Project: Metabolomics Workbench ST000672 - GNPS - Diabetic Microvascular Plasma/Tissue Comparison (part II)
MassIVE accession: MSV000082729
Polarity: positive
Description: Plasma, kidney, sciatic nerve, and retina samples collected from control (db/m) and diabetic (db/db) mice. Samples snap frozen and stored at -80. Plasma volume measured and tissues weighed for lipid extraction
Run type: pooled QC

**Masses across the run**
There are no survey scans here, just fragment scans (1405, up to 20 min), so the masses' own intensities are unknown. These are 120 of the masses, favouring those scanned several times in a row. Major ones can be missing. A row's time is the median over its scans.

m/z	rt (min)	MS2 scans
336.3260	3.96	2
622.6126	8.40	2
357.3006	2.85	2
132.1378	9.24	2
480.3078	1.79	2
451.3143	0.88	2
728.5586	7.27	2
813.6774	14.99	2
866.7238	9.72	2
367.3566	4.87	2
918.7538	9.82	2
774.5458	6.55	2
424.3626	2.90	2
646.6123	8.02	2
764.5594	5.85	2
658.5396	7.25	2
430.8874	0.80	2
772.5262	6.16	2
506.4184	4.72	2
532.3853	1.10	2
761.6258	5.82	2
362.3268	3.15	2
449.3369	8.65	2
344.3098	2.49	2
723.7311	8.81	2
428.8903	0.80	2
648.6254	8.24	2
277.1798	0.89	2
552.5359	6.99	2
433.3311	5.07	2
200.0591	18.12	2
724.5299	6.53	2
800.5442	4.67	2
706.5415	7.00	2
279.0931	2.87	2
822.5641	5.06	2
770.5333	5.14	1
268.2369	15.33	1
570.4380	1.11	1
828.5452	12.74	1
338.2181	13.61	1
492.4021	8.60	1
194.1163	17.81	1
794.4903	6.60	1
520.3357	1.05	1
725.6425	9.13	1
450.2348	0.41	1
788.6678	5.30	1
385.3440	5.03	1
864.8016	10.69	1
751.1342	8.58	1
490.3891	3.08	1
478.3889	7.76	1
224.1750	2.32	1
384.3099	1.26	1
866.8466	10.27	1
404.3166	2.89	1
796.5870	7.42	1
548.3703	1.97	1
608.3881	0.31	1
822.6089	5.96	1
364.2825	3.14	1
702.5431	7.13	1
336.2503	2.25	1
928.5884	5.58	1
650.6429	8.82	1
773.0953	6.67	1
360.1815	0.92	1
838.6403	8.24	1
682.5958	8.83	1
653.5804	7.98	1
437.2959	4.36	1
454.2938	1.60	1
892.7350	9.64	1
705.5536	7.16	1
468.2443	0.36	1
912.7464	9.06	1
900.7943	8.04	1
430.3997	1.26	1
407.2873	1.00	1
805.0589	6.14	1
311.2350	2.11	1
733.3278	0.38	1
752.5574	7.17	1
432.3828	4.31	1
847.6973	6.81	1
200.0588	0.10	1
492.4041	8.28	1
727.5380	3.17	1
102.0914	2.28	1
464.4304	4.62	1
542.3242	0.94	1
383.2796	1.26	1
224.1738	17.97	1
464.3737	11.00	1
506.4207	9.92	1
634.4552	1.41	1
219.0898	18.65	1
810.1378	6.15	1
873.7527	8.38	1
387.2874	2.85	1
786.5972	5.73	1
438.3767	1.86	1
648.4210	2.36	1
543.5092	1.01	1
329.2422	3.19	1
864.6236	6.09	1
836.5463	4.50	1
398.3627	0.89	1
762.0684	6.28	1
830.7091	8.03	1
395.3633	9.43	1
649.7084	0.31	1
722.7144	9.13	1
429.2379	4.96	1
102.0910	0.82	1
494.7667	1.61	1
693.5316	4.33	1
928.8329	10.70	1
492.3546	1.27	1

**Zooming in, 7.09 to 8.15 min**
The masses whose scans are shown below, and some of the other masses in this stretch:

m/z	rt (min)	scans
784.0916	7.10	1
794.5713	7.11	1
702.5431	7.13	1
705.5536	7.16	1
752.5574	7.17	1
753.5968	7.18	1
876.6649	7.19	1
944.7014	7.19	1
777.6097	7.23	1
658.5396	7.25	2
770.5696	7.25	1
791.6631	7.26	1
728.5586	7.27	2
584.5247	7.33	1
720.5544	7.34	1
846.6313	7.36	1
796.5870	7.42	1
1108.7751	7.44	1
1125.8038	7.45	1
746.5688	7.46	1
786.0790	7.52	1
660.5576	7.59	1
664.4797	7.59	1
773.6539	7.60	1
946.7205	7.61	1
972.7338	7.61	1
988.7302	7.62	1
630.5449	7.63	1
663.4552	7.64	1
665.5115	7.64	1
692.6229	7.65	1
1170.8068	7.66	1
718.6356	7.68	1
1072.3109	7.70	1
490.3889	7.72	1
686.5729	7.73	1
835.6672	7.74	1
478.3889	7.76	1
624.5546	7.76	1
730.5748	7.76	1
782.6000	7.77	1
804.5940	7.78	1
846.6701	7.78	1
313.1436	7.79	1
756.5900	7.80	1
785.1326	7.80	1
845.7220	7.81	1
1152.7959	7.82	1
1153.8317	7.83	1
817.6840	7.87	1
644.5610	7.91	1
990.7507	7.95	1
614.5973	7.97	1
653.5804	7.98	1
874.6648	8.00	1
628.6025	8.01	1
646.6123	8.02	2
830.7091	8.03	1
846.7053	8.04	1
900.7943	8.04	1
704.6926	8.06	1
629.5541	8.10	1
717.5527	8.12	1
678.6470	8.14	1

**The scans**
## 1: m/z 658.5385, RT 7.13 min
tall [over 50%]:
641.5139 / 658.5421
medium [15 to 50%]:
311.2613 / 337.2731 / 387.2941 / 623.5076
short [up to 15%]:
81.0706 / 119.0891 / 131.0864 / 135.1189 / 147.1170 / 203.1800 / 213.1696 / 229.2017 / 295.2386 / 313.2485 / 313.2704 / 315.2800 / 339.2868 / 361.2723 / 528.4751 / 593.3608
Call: Composition C41H72NO5+; not identified further. (p = 1.00). Class: Glycerolipids.
Annotated peaks:
- 81.0706 = C6H9+
- 131.0864 = C10H11+
- 147.1170 = C11H15+
- 203.1800 = C15H23+
- 311.2613 = C22H33N+•
- 337.2731 = C21H37O3+
- 361.2723 = C23H37O3+
- 641.5139 = C41H69O5+ (loss of NH3)
- 658.5421 = C41H72NO5+ precursor

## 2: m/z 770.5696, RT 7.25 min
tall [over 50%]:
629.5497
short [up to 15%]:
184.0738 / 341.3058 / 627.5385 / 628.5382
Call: Composition C43H81NO8P+; not identified further. (p = 1.00). Class: Glycerophospholipids.
Annotated peaks:
- 184.0738 = C5H15NO4P+
- 629.5497 = C41H73O4+

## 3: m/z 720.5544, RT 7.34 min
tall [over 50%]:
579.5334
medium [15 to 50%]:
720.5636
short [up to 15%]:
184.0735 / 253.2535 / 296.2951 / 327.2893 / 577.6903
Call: Composition C39H79NO8P+; not identified further. (p = 1.00). Class: Glycerophospholipids.
Annotated peaks:
- 184.0735 = C5H15NO4P+
- 579.5334 = C37H71O4+

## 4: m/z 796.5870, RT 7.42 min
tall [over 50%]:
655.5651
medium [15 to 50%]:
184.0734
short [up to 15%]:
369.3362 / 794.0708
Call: Composition C45H83NO8P+; not identified further. (p = 1.00). Class: Glycerophospholipids.
Annotated peaks:
- 184.0734 = C5H15NO4P+
- 655.5651 = C43H75O4+

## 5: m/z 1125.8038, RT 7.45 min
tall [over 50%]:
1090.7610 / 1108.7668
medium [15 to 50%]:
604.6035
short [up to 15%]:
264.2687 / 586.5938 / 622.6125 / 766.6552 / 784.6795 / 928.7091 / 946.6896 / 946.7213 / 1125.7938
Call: Likely formula C58H109NO18 ([M+NH4]+, ion C58H113N2O18+). (p = 0.95). Class: Sphingolipids.
Ranked candidates for C58H109NO18 [M+NH4]+:
- CCCCCCCCCCCCCC=CC(O)C(COC1OC(CO)C(OC2OC(CO)C(OC3OC(CO)C(O)C(O)C3O)C(O)C2O)C(O)C1O)NC(=O)CCCCCCCCCCCCCCCCCCCCC (7%)
- iGb3Cer d18:0/22:1, CCCCCCCCC=CCCCCCCCCCCCC(=O)NC(COC1OC(CO)C(OC2OC(CO)C(O)C(OC3OC(CO)C(O)C(O)C3O)C2O)C(O)C1O)C(O)CCCCCCCCCCCCCCC (6%)
- CCCCCCCCCCCCCC=CC(O)C(COC1OC(COC2OC(CO)C(OC3OC(CO)C(O)C(O)C3O)C(O)C2O)C(O)C(O)C1O)NC(=O)CCCCCCCCCCCCCCCCCCCCC (3%)
- not listed (84%)
Annotated peaks:
- 622.6125 = C40H80NO3+
- 766.6552 = C46H88NO7+
- 928.7091 = C52H98NO12+
- 1090.7610 = C58H108NO17+ (loss of H2O + NH3)
- 1108.7668 = C58H110NO18+ (loss of NH3)
- 1125.7938 = C58H113N2O18+ precursor

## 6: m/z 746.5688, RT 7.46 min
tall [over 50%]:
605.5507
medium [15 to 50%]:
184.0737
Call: Composition C41H81NO8P+; not identified further. (p = 1.00). Class: Glycerophospholipids.
Annotated peaks:
- 184.0737 = C5H15NO4P+
- 605.5507 = C39H73O4+

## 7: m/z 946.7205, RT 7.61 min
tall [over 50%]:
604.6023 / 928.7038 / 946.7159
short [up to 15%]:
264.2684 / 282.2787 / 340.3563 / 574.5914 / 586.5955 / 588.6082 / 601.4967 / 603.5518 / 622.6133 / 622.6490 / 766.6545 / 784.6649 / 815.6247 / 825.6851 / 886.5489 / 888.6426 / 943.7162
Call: Likely formula C52H99NO13 ([M+H]+, ion C52H100NO13+). (p = 1.00). Class: Sphingolipids.
Annotated peaks:
- 264.2684 = C18H34N+
- 586.5955 = C40H76NO+
- 604.6023 = C40H78NO2+
- 622.6133 = C40H80NO3+
- 766.6545 = C46H88NO7+
- 928.7038 = C52H98NO12+ (loss of H2O)
- 946.7159 = C52H100NO13+ precursor

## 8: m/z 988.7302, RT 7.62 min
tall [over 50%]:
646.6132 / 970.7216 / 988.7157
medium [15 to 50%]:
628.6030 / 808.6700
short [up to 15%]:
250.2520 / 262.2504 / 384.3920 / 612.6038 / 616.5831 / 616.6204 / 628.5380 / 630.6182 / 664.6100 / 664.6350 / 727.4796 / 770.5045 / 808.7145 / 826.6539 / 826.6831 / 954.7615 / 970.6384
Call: Composition C54H102NO14+; not identified further. (p = 0.95).
Annotated peaks:
- 628.6030 = C42H78NO2+
- 646.6132 = C42H80NO3+
- 808.6700 = C48H90NO8+
- 970.7216 = C54H100NO13+ (loss of H2O)

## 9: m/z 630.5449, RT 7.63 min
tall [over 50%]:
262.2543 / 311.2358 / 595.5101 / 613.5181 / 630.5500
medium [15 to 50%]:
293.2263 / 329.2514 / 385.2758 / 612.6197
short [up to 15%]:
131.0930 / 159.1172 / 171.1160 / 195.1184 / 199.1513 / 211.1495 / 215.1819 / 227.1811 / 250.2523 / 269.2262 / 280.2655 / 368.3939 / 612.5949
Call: Composition C40H72NO4+; not identified further. (p = 0.95).
Annotated peaks:
- 159.1172 = C12H15+
- 171.1160 = C13H15+
- 211.1495 = C16H19+
- 250.2523 = C17H32N+
- 262.2543 = C18H32N+
- 269.2262 = C20H29+
- 293.2263 = C22H29+
- 311.2358 = C22H31O+
- 595.5101 = C40H67O3+ (loss of H2O + NH3)
- 613.5181 = C40H69O4+ (loss of NH3)
- 630.5500 = C40H72NO4+ precursor

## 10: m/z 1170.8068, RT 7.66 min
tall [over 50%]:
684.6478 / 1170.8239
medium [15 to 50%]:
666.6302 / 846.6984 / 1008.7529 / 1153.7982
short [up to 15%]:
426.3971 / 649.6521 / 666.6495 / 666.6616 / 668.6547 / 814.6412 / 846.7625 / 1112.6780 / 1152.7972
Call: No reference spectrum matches. No formula scored well. Losses from the precursor: C6H10O5 to 1008.7529, C12H20O10 to 846.6984.

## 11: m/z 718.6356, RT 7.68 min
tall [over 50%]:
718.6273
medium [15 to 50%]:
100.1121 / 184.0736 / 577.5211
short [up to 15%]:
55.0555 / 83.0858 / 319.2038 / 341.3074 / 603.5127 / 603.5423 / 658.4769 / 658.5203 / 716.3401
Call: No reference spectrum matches. No formula scored well. Fragments with one fitting formula: 100.1121 C6H14N+, 83.0858 C6H11+.

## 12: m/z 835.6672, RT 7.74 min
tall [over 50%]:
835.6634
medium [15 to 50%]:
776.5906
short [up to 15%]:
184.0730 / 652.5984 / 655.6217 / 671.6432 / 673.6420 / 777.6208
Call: [M+Na]+ of SM 42:2;O2, C47H93N2O6P. (p = 0.94).
Annotated peaks:
- 776.5906 = C44H84NNaO6P+ (loss of C3H9N)
- 835.6634 = C47H93N2NaO6P+ precursor

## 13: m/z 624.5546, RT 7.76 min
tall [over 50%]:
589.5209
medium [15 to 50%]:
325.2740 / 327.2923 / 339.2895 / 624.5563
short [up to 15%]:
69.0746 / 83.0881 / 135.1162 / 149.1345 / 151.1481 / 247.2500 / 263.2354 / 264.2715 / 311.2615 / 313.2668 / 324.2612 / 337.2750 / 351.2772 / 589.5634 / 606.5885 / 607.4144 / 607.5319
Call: Fragments are those of a diacylglycerol. Mass fits DG 35:2, C38H70O5, as [M+NH4]+. Only the total of carbons and double bonds is known.
Annotated peaks:
- 325.2740 = C20H37O3+
- 327.2923 = C23H37N+•
- 337.2750 = C21H37O3+
- 339.2895 = C21H39O3+
- 589.5209 = C38H69O4+ (loss of H2O + NH3)
- 607.5319 = C38H71O5+ (loss of NH3)
- 624.5563 = C38H74NO5+ precursor

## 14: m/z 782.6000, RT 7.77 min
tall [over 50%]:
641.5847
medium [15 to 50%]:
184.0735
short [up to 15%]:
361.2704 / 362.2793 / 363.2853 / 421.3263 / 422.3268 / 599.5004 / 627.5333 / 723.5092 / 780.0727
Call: Ion formula probably C45H83NO7P+. The selected precursor is its M+2 isotope peak. (p = 0.75)

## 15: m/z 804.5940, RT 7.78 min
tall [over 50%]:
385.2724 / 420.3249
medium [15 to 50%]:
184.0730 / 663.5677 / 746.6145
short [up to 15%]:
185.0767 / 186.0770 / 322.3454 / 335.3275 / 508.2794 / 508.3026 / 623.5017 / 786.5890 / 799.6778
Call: Composition C47H83NO7P+; not identified further. (p = 0.95). Class: Glycerophospholipids.
Annotated peaks:
- 184.0730 = C5H15NO4P+

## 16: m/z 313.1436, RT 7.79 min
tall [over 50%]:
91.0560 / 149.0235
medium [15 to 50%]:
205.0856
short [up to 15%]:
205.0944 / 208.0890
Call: Benzyl butyl phthalate, CCCCOC(=O)c1ccccc1C(=O)OCc1ccccc1 or a close isomer (C19H20O4, [M+H]+). (p = 0.95).
Ranked candidates for C19H20O4 [M+H]+:
- Benzyl butyl phthalate, CCCCOC(=O)c1ccccc1C(=O)OCc1ccccc1 (45%)
- not listed (55%)
Annotated peaks:
- 149.0235 = C8H5O3+
- 205.0856 = C12H13O3+
- 208.0890 = C15H12O+•

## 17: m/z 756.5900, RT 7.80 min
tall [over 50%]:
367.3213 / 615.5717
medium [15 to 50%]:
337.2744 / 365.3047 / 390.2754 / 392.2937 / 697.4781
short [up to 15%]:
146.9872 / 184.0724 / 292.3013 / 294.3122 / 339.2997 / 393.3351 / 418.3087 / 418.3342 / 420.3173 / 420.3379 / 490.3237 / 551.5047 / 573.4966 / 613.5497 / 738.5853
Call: Composition C43H83NO7P+; not identified further. (p = 0.97). Class: Glycerophospholipids.
Annotated peaks:
- 184.0724 = C5H15NO4P+
- 292.3013 = C20H38N+
- 337.2744 = C21H37O3+
- 365.3047 = C23H41O3+
- 367.3213 = C23H43O3+
- 390.2754 = C20H41NO4P+
- 393.3351 = C25H45O3+
- 418.3087 = C22H45NO4P+
- 551.5047 = C35H67O4+
- 615.5717 = C41H75O3+

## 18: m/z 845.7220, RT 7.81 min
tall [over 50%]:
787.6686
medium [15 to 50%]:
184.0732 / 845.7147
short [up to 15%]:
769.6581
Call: Ion formula probably C48H97N2O9+. This ion alone may not settle the call. (p = 0.56).
Annotated peaks:
- 787.6686 = C46H91O9+ (loss of C2H6N2)
- 845.7147 = C48H97N2O9+ precursor

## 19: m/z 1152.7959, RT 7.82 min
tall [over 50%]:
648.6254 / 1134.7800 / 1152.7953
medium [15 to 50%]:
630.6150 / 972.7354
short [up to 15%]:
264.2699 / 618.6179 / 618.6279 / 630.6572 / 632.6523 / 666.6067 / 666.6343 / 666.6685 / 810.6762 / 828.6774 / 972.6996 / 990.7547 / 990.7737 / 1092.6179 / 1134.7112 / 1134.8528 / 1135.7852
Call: Likely formula C60H113NO19 ([M+H]+, ion C60H114NO19+).

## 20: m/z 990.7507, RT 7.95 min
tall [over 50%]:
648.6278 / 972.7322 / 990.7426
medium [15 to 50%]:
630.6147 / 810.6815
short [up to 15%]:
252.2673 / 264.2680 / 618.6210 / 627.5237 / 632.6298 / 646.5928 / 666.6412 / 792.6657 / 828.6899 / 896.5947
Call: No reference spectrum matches. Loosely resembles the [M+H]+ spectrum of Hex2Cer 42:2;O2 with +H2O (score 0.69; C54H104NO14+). No formula scored well.

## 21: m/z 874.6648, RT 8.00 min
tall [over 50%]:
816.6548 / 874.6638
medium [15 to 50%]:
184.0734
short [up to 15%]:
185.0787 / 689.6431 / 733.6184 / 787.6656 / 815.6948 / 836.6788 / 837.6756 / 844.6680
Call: Ion formula probably C52H93NO7P+.

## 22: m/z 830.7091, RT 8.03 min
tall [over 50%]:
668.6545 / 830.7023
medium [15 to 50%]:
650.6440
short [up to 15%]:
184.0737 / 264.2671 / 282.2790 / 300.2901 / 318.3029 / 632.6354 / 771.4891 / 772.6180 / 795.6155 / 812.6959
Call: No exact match. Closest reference: HexCer 42:1;O4 ([M+H]+ 844.6872), shifted by -13.9793 (+H2 -O). (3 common, 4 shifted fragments) So [M+H]+ of C48H95NO9. Likely change: a carbonyl reduced to CH2. The link is tentative.
Annotated peaks:
- 282.2790 = C18H36NO+
- 300.2901 = C18H38NO2+
- 632.6354 = C42H82NO2+
- 650.6440 = C42H84NO3+
- 668.6545 = C42H86NO4+
- 812.6959 = C48H94NO8+ (loss of H2O)
- 830.7023 = C48H96NO9+ precursor

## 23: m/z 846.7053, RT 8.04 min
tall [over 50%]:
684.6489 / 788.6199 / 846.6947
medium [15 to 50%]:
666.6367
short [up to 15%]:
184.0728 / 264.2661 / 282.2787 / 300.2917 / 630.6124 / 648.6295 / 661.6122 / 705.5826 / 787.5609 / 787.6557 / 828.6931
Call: Likely formula C48H95NO10 ([M+H]+, ion C48H96NO10+). (p = 0.95). Class: Sphingolipids.
Annotated peaks:
- 282.2787 = C18H36NO+
- 648.6295 = C42H82NO3+
- 666.6367 = C42H84NO4+
- 684.6489 = C42H86NO5+
- 846.6947 = C48H96NO10+ precursor

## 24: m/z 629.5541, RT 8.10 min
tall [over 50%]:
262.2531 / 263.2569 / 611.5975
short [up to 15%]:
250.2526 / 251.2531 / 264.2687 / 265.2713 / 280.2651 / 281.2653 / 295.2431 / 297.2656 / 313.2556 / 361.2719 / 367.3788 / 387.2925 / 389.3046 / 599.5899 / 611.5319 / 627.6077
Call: Ion formula probably C41H73O4+. A better scan would help confirm this.

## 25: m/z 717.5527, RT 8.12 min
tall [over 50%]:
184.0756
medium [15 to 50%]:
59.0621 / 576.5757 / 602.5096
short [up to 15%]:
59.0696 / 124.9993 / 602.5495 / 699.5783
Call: Ion formula probably C39H78N2O7P+. (p = 0.63).
Annotated peaks:
- 124.9993 = C2H6O4P+
- 184.0756 = C12H10NO+

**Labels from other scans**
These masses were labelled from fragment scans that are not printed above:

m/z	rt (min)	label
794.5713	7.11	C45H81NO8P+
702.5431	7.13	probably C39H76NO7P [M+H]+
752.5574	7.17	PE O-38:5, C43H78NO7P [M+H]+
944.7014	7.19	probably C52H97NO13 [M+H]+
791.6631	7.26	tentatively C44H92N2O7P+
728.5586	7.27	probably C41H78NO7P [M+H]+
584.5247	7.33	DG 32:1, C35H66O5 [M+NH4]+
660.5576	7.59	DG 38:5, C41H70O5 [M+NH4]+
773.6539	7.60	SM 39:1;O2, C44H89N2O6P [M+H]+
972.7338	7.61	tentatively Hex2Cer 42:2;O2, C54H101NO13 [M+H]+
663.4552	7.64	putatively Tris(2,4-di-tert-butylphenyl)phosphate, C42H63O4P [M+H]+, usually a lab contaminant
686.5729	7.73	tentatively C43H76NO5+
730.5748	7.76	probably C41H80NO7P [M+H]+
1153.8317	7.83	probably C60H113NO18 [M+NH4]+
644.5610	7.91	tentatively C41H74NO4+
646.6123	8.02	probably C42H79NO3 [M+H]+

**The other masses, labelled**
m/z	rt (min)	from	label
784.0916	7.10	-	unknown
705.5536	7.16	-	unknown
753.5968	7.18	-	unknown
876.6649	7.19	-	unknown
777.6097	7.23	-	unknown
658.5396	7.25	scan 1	C41H72NO5+
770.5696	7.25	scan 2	C43H81NO8P+
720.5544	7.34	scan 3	C39H79NO8P+
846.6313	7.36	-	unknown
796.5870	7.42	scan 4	C45H83NO8P+
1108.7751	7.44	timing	probably [M+H]+ of the molecule that gives 1125.8038 (C58H109NO18)
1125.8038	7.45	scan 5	probably C58H109NO18 [M+NH4]+
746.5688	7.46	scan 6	C41H81NO8P+
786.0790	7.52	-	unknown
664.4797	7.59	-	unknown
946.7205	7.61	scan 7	probably C52H99NO13 [M+H]+
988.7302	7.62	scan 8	C54H102NO14+
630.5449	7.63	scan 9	C40H72NO4+
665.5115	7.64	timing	probably [M+Na]+ of the molecule that gives 660.5576 (DG 38:5)
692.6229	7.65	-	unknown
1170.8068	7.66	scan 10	unknown
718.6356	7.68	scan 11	unknown
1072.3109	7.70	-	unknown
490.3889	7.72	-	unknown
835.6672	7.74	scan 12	SM 42:2;O2, C47H93N2O6P [M+Na]+
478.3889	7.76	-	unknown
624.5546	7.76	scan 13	DG 35:2, C38H70O5 [M+NH4]+
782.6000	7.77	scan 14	perhaps an isotope peak of C45H83NO7P+
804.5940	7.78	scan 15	C47H83NO7P+
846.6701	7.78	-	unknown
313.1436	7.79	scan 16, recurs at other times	Benzyl butyl phthalate or an isomer, C19H20O4 [M+H]+, usually a lab contaminant (perhaps background, or a peak's tail)
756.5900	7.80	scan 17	C43H83NO7P+
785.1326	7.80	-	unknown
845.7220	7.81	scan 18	tentatively C48H97N2O9+
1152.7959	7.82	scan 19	probably C60H113NO19 [M+H]+
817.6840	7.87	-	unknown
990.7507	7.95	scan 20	unknown
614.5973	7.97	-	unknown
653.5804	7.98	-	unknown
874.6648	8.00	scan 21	tentatively C52H93NO7P+
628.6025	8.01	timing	probably [M+H-H2O]+ of the molecule that gives 646.6123 (C42H79NO3)
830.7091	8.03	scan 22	probably C48H95NO9 [M+H]+
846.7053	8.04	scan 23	probably C48H95NO10 [M+H]+
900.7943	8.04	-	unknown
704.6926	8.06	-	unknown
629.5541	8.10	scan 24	tentatively C41H73O4+
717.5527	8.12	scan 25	tentatively C39H78N2O7P+
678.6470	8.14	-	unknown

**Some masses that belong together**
- At 7.45 min, 2 masses probably come from one molecule, C58H109NO18: 1125.8038 [M+NH4]+ and 1108.7751 [M+H]+.
- At 7.59 min, 2 masses probably come from one molecule, DG 38:5 (C41H70O5): 660.5576 [M+NH4]+ and 665.5115 [M+Na]+.
- At 8.02 min, 2 masses probably come from one molecule, C42H79NO3: 646.6123 [M+H]+ and 628.6025 [M+H-H2O]+.